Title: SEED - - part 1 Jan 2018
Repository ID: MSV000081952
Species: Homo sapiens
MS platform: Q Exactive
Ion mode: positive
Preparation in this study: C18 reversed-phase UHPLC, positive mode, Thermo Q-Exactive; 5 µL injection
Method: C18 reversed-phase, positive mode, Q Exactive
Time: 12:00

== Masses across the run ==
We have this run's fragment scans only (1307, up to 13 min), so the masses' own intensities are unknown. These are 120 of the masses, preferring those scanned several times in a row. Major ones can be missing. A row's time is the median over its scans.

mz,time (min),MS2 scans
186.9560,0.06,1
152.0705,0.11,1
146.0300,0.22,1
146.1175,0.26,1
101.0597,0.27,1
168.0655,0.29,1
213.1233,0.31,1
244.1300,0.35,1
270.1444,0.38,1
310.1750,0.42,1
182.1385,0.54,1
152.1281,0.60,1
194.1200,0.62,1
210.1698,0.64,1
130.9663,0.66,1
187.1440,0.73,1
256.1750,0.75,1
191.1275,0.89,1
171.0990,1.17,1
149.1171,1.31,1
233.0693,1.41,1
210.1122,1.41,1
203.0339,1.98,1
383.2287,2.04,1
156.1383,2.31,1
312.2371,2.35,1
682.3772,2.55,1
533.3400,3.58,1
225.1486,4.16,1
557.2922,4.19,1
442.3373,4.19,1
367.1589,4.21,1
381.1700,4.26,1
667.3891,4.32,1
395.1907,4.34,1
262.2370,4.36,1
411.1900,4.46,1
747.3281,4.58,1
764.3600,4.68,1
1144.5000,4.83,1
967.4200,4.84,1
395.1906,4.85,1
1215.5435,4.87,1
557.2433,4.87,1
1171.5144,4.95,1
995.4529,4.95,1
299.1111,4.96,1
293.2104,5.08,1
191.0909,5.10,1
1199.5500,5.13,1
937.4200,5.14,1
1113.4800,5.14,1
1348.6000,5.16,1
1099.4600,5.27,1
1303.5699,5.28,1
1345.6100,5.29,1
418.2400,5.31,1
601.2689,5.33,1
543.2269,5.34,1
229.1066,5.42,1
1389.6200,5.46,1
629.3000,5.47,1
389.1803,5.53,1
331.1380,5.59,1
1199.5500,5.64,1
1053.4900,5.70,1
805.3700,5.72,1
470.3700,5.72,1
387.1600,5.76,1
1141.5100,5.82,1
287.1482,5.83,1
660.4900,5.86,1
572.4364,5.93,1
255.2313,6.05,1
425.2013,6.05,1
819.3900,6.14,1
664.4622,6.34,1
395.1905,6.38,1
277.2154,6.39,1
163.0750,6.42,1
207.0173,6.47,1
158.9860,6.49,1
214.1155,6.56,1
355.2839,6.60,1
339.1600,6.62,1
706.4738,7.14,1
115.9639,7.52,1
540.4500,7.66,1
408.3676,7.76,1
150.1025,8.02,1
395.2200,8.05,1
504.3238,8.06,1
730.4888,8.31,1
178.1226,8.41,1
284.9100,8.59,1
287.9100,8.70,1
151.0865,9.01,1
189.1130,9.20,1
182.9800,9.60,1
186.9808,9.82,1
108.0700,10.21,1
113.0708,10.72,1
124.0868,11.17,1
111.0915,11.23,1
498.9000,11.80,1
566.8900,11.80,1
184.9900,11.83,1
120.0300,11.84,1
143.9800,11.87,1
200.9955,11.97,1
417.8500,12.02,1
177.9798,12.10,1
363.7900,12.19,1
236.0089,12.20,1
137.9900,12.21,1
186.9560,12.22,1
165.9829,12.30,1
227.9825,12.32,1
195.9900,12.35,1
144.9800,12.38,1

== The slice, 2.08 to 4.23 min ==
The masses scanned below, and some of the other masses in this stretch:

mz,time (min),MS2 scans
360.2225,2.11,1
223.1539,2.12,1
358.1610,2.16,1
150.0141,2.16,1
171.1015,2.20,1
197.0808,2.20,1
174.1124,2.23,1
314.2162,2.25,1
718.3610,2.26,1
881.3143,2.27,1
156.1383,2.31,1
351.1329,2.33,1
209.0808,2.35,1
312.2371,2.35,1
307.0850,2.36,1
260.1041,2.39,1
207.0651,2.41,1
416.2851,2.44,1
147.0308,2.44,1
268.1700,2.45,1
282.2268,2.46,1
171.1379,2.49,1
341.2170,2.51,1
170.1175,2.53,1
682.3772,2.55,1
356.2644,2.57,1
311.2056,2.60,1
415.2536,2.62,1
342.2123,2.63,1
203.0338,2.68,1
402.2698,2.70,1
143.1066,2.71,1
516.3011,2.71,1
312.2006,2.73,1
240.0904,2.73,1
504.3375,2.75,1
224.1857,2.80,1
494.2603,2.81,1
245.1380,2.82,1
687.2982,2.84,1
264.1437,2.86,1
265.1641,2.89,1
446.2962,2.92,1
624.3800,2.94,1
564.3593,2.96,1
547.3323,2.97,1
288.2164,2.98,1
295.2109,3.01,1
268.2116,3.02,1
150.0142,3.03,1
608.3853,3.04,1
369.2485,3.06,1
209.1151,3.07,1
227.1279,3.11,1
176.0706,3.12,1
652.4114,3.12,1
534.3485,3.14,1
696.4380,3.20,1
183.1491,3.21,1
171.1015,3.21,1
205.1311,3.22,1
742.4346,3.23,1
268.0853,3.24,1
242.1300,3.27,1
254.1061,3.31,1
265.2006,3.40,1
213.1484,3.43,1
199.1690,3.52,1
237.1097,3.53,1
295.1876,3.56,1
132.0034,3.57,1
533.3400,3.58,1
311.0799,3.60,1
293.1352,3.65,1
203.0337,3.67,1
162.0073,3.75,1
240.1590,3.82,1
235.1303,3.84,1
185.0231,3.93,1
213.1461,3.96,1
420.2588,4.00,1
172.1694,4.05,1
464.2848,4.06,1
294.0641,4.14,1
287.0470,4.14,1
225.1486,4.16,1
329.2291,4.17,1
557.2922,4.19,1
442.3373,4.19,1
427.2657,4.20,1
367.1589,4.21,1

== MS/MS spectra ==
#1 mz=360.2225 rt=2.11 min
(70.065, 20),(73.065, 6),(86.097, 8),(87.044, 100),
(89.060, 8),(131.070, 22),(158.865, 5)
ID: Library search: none. Formula: undetermined. Small ions: 131.070 C6H11O3+, 89.060 C4H9O2+, 87.044 C4H7O2+, 86.097 C5H12N+, 73.065 C4H9O+, 70.065 C4H8N+.

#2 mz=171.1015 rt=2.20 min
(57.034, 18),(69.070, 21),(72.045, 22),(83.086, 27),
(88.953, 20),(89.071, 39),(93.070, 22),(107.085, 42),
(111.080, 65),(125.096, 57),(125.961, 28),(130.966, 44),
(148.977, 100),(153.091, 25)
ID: Likely formula C9H14O3 ([M+H]+, ion C9H15O3+). Estimated probability 0.90.
Assigned peaks: 153.091 C9H13O2+; 125.096 C8H13O+; 111.080 C7H11O+; 107.085 C8H11+; 93.070 C7H9+; 83.086 C6H11+; 69.070 C5H9+; 57.034 C3H5O+

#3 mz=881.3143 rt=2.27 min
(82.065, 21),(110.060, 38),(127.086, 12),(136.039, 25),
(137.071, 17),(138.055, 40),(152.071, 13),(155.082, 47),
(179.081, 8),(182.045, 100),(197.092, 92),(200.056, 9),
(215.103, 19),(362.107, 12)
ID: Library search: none. Formula: undetermined. Small ions: 155.082 C7H11N2O2+, 152.071 C8H10NO2+, 82.065 C5H8N+.

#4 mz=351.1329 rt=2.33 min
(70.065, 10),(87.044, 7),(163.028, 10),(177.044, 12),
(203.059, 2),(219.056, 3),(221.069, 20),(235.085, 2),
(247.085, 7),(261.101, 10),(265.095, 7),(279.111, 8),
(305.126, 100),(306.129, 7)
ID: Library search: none. Formula: undetermined. Small ions: 87.044 C4H7O2+, 70.065 C4H8N+.

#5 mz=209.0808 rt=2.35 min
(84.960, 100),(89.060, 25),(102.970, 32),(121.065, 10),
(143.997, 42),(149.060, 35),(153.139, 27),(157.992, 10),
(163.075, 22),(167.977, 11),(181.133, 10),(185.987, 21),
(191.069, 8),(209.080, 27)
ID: Ion formula probably C11H13O4+. Much of the strong signal is not assigned to this ion.

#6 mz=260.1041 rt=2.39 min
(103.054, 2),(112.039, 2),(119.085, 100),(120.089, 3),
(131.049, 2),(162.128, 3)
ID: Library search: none. Candidate ion formulas, none certain: C11H19NO4P+ 0.69. Neutral losses: C2H8NO4P to 119.085. Small ions: 119.085 C9H11+.

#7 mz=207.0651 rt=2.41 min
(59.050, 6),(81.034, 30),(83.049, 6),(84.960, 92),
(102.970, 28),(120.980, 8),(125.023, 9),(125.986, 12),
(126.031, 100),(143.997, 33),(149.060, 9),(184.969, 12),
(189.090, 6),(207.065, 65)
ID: Probably not a sample metabolite as such: calcium adduct ion, CaC5H15N2O4+. A better scan would help confirm this. Estimated probability 0.89.

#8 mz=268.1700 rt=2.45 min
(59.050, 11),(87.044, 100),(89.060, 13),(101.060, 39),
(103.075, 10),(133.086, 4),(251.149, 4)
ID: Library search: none. Formula: undetermined. Small ions: 89.060 C4H9O2+, 59.050 C3H7O+.

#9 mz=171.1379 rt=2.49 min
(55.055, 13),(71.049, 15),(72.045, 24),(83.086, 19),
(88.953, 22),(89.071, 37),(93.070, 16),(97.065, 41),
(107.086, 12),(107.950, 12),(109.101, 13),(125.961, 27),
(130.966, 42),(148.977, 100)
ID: Ion formula C10H19O2+; adduct and structure open. Much of the strong signal is not assigned to this ion.

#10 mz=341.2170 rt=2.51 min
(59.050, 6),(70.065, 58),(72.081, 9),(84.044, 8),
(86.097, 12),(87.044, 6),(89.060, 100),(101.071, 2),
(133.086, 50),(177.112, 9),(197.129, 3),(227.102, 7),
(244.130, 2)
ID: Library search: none. Candidate ion formulas, none certain: C16H29N4O4+ 0.09. Small ions: 89.060 C4H9O2+, 87.044 C4H7O2+, 86.097 C5H12N+, 84.044 C4H6NO+, 72.081 C4H10N+, 70.065 C4H8N+, 59.050 C3H7O+.

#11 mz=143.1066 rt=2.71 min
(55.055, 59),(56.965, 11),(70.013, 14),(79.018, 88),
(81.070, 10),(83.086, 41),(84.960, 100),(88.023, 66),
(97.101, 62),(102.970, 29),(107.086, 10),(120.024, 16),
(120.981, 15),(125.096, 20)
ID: Ion formula C8H15O2+; adduct and structure open. May be an in-source fragment. Much of the strong signal is not assigned to this ion.

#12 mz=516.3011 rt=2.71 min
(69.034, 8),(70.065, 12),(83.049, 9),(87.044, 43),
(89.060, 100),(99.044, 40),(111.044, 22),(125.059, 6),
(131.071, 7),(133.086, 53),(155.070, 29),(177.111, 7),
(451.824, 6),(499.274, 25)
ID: Ion formula probably C22H46NO12+. Estimated probability 0.69.
Assigned peaks: 499.274 C22H43O12+; 177.111 C8H17O4+; 155.070 C8H11O3+; 133.086 C6H13O3+; 131.071 C6H11O3+; 125.059 C7H9O2+; 111.044 C6H7O2+; 99.044 C5H7O2+; 89.060 C4H9O2+; 87.044 C4H7O2+; 83.049 C5H7O+; 69.034 C4H5O+
Candidates for C22H42O12 [M+NH4]+, with the chance of each: OCCOCCOCCOCCOC1COC2C(OCCOCCOCCOCCO)COC12: 0.28; O=C(CCCCC(=O)OCCOCCOCCOCCO)OCCOCCOCCOCCO: 0.06; OCCOCCOCCOCCOCCOC1COC2C(OCCOCCOCCO)COC12 (in silico): 0.03; something else: 0.63

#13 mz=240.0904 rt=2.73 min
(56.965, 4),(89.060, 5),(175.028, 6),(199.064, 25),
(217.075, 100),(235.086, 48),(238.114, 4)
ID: Reads as metal adduct ion. Estimated probability 0.56.

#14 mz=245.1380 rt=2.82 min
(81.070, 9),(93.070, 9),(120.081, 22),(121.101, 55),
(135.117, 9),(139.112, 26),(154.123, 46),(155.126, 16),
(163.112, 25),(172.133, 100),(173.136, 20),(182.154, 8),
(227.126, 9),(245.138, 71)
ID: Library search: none. Formula: undetermined. Small ions: 139.112 C9H15O+, 135.117 C10H15+, 121.101 C9H13+, 120.081 C8H10N+, 93.070 C7H9+, 81.070 C6H9+.

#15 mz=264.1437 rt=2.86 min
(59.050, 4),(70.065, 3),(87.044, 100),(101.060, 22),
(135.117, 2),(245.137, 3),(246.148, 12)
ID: Ion formula probably C11H22NO6+. Estimated probability 0.53.
Assigned peaks: 101.060 C5H9O2+; 87.044 C4H7O2+

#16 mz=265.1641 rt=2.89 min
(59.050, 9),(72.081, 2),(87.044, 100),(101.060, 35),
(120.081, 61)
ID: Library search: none. Formula: undetermined. Small ions: 120.081 C8H10N+, 101.060 C5H9O2+, 87.044 C4H7O2+, 59.050 C3H7O+.

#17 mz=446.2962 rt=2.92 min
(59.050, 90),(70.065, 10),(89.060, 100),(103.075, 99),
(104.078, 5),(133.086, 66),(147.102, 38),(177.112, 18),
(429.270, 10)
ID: Likely nonaethylene glycol monomethyl ether, COCCOCCOCCOCCOCCOCCOCCOCCOCCO (C19H40O10, [M+NH4]+). Estimated probability 0.74. Class: Organooxygen compounds.
Assigned peaks: 429.270 C19H41O10+; 177.112 C8H17O4+; 147.102 C7H15O3+; 133.086 C6H13O3+; 103.075 C5H11O2+; 89.060 C4H9O2+; 59.050 C3H7O+
Candidates for C19H40O10 [M+NH4]+, with the chance of each: nonaethylene glycol monomethyl ether, COCCOCCOCCOCCOCCOCCOCCOCCOCCO: 0.74; something else: 0.26

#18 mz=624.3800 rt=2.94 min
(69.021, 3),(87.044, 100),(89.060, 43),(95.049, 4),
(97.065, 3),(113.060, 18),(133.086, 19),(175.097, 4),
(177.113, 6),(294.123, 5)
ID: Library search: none. Formula: undetermined. Small ions: 133.086 C6H13O3+, 113.060 C6H9O2+, 89.060 C4H9O2+, 87.044 C4H7O2+.

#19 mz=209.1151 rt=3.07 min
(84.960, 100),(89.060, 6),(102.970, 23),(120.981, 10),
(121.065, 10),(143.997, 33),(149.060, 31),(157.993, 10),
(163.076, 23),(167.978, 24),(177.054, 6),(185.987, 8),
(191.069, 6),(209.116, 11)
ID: Ion formula probably C10H18NaO3+. Another ion of the same compound would help confirm this. Much of the strong signal is not assigned to this ion.

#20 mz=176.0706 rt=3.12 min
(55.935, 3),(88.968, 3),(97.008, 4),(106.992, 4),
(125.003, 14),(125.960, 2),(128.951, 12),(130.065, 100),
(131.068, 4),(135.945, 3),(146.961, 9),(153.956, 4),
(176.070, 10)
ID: Likely Indole-3-acetic acid, O=C(O)Cc1c[nH]c2ccccc12 (C10H9NO2, [M+H]+). Estimated probability 0.80. Class: Indoles and derivatives.
Assigned peaks: 176.070 C10H10NO2+ (precursor); 130.065 C9H8N+ indolylmethyl (quinolinium)
Candidates for C10H9NO2 [M+H]+, with the chance of each: Indole-3-acetic acid, O=C(O)Cc1c[nH]c2ccccc12: 0.80; something else: 0.20

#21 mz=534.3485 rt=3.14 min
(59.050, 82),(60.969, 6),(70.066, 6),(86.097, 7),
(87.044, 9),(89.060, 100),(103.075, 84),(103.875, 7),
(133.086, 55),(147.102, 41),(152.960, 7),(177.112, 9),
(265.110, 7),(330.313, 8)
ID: Likely COCCOCCOCCOCCOCCOCCOCCOCCOCCOCCOCCO (C23H48O12, [M+NH4]+). Estimated probability 0.71.
Assigned peaks: 177.112 C8H17O4+; 147.102 C7H15O3+; 133.086 C6H13O3+; 103.075 C5H11O2+; 89.060 C4H9O2+; 87.044 C4H7O2+; 59.050 C3H7O+
Candidates for C23H48O12 [M+NH4]+, with the chance of each: COCCOCCOCCOCCOCCOCCOCCOCCOCCOCCOCCO: 0.71; something else: 0.29

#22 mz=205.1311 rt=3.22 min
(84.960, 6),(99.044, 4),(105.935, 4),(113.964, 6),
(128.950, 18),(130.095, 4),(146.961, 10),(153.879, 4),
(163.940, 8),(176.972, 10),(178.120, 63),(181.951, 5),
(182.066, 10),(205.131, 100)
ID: Ion formula C10H18N2NaO+; adduct and structure open. A better scan would help confirm this. Estimated probability 0.93.
Assigned peaks: 205.131 C10H18N2NaO+ (precursor); 178.120 C9H17NNaO+

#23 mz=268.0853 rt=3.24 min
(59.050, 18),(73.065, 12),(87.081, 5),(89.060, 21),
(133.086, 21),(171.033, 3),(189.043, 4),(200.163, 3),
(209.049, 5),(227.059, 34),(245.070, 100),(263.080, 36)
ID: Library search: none. Formula: undetermined. Small ions: 133.086 C6H13O3+, 89.060 C4H9O2+, 73.065 C4H9O+, 59.050 C3H7O+.

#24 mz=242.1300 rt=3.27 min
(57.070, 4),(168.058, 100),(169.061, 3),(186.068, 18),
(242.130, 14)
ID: Likely threo-Dihydrobupropion, CC(NC(C)(C)C)C(O)c1cccc(Cl)c1 (C13H20ClNO, [M+H]+). Estimated probability 0.77.
Assigned peaks: 242.130 C13H21ClNO+ (precursor); 186.068 C9H13ClNO+; 168.058 C9H11ClN+
Candidates for C13H20ClNO [M+H]+, with the chance of each: threo-Dihydrobupropion, CC(NC(C)(C)C)C(O)c1cccc(Cl)c1: 0.77; something else: 0.23

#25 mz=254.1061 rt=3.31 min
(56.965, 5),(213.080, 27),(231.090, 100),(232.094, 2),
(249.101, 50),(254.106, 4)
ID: Reads as metal adduct ion. Estimated probability 0.59.

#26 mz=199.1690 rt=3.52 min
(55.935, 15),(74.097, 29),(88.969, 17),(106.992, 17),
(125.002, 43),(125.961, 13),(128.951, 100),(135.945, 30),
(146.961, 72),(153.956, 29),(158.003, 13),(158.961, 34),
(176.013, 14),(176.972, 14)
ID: Likely formula C12H22O2 ([M+H]+, ion C12H23O2+). Much of the strong signal is not assigned to this ion.

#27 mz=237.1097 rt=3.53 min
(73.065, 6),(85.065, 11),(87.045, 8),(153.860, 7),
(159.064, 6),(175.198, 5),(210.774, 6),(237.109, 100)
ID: Likely formula C11H18O4 ([M+Na]+, ion C11H18NaO4+). Another ion of the same compound would help confirm this. Estimated probability 0.89.
Assigned peaks: 237.109 C11H18NaO4+ (precursor); 159.064 C7H11O4+; 87.045 C4H7O2+; 85.065 C5H9O+; 73.065 C4H9O+

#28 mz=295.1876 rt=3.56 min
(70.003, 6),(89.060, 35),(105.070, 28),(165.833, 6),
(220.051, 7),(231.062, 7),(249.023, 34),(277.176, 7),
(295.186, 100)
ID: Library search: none. Formula: undetermined. Small ions: 89.060 C4H9O2+.

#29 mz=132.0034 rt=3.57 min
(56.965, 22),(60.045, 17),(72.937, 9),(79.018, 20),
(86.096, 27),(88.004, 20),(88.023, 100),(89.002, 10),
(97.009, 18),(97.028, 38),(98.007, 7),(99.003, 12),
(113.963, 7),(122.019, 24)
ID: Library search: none. Formula: undetermined.

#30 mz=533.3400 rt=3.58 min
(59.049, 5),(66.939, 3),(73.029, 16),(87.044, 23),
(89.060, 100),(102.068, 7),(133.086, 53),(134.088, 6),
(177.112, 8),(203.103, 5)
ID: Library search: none. Candidate ion formulas, none certain: C26H49N2O9+ 0.14. Small ions: 89.060 C4H9O2+, 87.044 C4H7O2+, 73.029 C3H5O2+, 59.049 C3H7O+.

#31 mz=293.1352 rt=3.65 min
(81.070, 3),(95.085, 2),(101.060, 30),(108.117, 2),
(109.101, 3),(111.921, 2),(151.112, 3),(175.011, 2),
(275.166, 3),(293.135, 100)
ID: Tentatively 2-[2-[2-(2-phenoxyethoxy)ethoxy]ethoxy]ethanol, OCCOCCOCCOCCOc1ccccc1 (C14H22O5, [M+Na]+). Another ion of the same compound would help confirm this. Estimated probability 0.69.
Assigned peaks: 293.135 C14H22NaO5+ (precursor); 151.112 C10H15O+; 109.101 C8H13+; 101.060 C5H9O2+; 95.085 C7H11+; 81.070 C6H9+

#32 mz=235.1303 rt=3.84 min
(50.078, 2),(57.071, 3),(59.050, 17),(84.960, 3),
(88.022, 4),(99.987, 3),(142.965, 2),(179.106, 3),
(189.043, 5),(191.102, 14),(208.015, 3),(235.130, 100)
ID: Ion formula C12H20NaO3+; adduct and structure open. Another ion of the same compound would help confirm this.

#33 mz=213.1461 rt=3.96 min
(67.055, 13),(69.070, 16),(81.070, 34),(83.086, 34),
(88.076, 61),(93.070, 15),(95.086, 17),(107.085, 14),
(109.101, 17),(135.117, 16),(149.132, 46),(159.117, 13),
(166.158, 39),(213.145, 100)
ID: Likely formula C10H22O3 ([M+Na]+, ion C10H22NaO3+). Another ion of the same compound would help confirm this. Estimated probability 0.90.
Assigned peaks: 213.145 C10H22NaO3+ (precursor); 135.117 C10H15+; 109.101 C8H13+; 107.085 C8H11+; 95.086 C7H11+; 93.070 C7H9+; 83.086 C6H11+; 81.070 C6H9+; 69.070 C5H9+; 67.055 C5H7+

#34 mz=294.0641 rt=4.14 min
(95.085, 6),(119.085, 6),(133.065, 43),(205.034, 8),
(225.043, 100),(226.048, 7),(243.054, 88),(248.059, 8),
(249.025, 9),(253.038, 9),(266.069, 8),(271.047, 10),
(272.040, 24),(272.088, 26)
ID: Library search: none. Formula: undetermined. Small ions: 119.085 C9H11+, 95.085 C7H11+.

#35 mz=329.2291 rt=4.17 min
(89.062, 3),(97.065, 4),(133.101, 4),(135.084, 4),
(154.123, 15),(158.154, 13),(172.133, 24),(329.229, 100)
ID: Ion formula C16H34NaO5+; adduct and structure open. Another ion of the same compound would help confirm this.

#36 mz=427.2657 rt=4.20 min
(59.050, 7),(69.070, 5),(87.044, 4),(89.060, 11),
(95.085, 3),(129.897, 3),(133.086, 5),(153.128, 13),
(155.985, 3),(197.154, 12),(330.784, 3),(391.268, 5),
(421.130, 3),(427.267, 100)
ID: A weak lead: MG 18:1;O3, C21H40O7, [M+Na]+. Another ion of the same compound would help confirm this. Estimated probability 0.59.
Assigned peaks: 427.267 C21H40NaO7+ (precursor); 391.268 C20H39O7+; 197.154 C12H21O2+; 153.128 C10H17O+; 133.086 C6H13O3+; 95.085 C7H11+; 89.060 C4H9O2+; 87.044 C4H7O2+; 69.070 C5H9+; 59.050 C3H7O+

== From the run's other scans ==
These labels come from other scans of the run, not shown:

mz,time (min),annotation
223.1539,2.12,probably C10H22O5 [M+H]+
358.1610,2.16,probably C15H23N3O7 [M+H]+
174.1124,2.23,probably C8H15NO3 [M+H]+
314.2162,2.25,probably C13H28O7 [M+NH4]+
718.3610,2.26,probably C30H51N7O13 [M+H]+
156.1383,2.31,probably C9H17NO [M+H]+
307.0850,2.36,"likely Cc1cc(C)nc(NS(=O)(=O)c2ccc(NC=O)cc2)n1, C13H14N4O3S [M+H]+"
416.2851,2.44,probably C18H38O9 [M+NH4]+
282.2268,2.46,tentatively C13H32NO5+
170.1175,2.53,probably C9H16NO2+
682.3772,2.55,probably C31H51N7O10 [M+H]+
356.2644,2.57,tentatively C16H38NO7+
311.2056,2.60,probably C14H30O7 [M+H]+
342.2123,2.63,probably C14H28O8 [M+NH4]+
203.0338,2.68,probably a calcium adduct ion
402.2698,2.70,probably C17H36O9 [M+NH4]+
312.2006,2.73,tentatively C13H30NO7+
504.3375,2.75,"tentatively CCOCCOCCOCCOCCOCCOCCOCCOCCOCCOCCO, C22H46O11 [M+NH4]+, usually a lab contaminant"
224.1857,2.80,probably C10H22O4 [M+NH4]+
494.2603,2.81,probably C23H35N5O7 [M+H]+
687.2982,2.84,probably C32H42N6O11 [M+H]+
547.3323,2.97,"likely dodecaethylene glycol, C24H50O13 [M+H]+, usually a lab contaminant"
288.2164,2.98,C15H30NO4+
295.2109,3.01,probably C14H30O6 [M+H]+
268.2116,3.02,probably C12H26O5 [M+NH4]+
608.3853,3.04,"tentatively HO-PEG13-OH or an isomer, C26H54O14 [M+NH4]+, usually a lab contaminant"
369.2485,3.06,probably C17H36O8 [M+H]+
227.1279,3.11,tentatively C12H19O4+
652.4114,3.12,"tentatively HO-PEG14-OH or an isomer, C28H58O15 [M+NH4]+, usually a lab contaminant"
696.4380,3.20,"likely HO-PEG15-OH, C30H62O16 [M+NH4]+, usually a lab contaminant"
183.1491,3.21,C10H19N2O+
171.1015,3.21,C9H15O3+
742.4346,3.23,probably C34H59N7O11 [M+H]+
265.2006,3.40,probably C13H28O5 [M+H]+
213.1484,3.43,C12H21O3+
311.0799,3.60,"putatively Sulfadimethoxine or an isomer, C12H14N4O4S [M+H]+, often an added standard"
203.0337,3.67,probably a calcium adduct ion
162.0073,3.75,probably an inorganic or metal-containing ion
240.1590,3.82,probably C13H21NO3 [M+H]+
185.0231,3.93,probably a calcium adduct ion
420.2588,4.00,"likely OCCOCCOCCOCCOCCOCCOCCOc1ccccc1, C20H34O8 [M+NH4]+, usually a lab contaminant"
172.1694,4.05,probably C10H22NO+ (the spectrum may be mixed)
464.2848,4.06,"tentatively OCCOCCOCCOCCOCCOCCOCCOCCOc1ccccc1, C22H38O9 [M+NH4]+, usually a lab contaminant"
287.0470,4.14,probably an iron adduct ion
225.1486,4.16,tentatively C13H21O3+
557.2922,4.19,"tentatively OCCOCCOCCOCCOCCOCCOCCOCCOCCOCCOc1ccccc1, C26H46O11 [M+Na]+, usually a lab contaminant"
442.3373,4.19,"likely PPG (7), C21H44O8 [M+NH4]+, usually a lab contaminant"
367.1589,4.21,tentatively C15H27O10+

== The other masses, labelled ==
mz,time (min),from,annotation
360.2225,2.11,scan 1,unassigned
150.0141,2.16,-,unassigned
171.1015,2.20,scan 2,probably C9H14O3 [M+H]+
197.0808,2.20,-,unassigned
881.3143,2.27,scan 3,unassigned
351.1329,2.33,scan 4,unassigned
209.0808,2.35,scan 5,tentatively C11H13O4+ (the spectrum may be mixed)
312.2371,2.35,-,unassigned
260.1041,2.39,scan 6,unassigned
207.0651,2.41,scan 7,probably a calcium adduct ion
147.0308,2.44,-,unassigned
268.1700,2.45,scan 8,unassigned
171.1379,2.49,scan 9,probably C10H19O2+ (the spectrum may be mixed)
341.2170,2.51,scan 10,unassigned
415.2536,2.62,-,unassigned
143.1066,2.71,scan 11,probably C8H15O2+ (the spectrum may be mixed)
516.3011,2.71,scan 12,tentatively C22H46NO12+
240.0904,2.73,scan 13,probably a metal adduct ion
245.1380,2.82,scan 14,unassigned
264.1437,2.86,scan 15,tentatively C11H22NO6+
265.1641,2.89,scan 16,unassigned
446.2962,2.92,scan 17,"likely nonaethylene glycol monomethyl ether, C19H40O10 [M+NH4]+, usually a lab contaminant"
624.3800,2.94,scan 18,unassigned
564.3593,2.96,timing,"probably [M+NH4]+ of the molecule that gives 547.3323 (likely dodecaethylene glycol), usually a lab contaminant"
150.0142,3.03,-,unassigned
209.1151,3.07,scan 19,tentatively C10H18NaO3+ (the spectrum may be mixed)
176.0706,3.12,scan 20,"likely Indole-3-acetic acid, C10H9NO2 [M+H]+"
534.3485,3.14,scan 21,"likely COCCOCCOCCOCCOCCOCCOCCOCCOCCOCCOCCO, C23H48O12 [M+NH4]+, usually a lab contaminant"
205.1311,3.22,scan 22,probably C10H18N2NaO+
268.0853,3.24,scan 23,unassigned
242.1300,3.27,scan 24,"likely threo-Dihydrobupropion, C13H20ClNO [M+H]+"
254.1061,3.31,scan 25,probably a metal adduct ion
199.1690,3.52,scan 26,probably C12H22O2 [M+H]+ (the spectrum may be mixed)
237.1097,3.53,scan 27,probably C11H18O4 [M+Na]+
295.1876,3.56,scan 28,unassigned
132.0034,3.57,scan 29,unassigned
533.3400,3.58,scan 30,unassigned
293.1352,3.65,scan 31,"tentatively 2-[2-[2-(2-phenoxyethoxy)ethoxy]ethoxy]ethanol, C14H22O5 [M+Na]+, usually a lab contaminant"
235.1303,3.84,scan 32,probably C12H20NaO3+
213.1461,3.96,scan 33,probably C10H22O3 [M+Na]+
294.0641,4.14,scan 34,unassigned
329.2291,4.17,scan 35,probably C16H34NaO5+
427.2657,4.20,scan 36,"tentatively MG 18:1;O3, C21H40O7 [M+Na]+"

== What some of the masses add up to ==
- At 2.97 min, 2 masses probably come from one molecule, likely dodecaethylene glycol (C24H50O13), usually a lab contaminant: 547.3323 [M+H]+ and 564.3593 [M+NH4]+.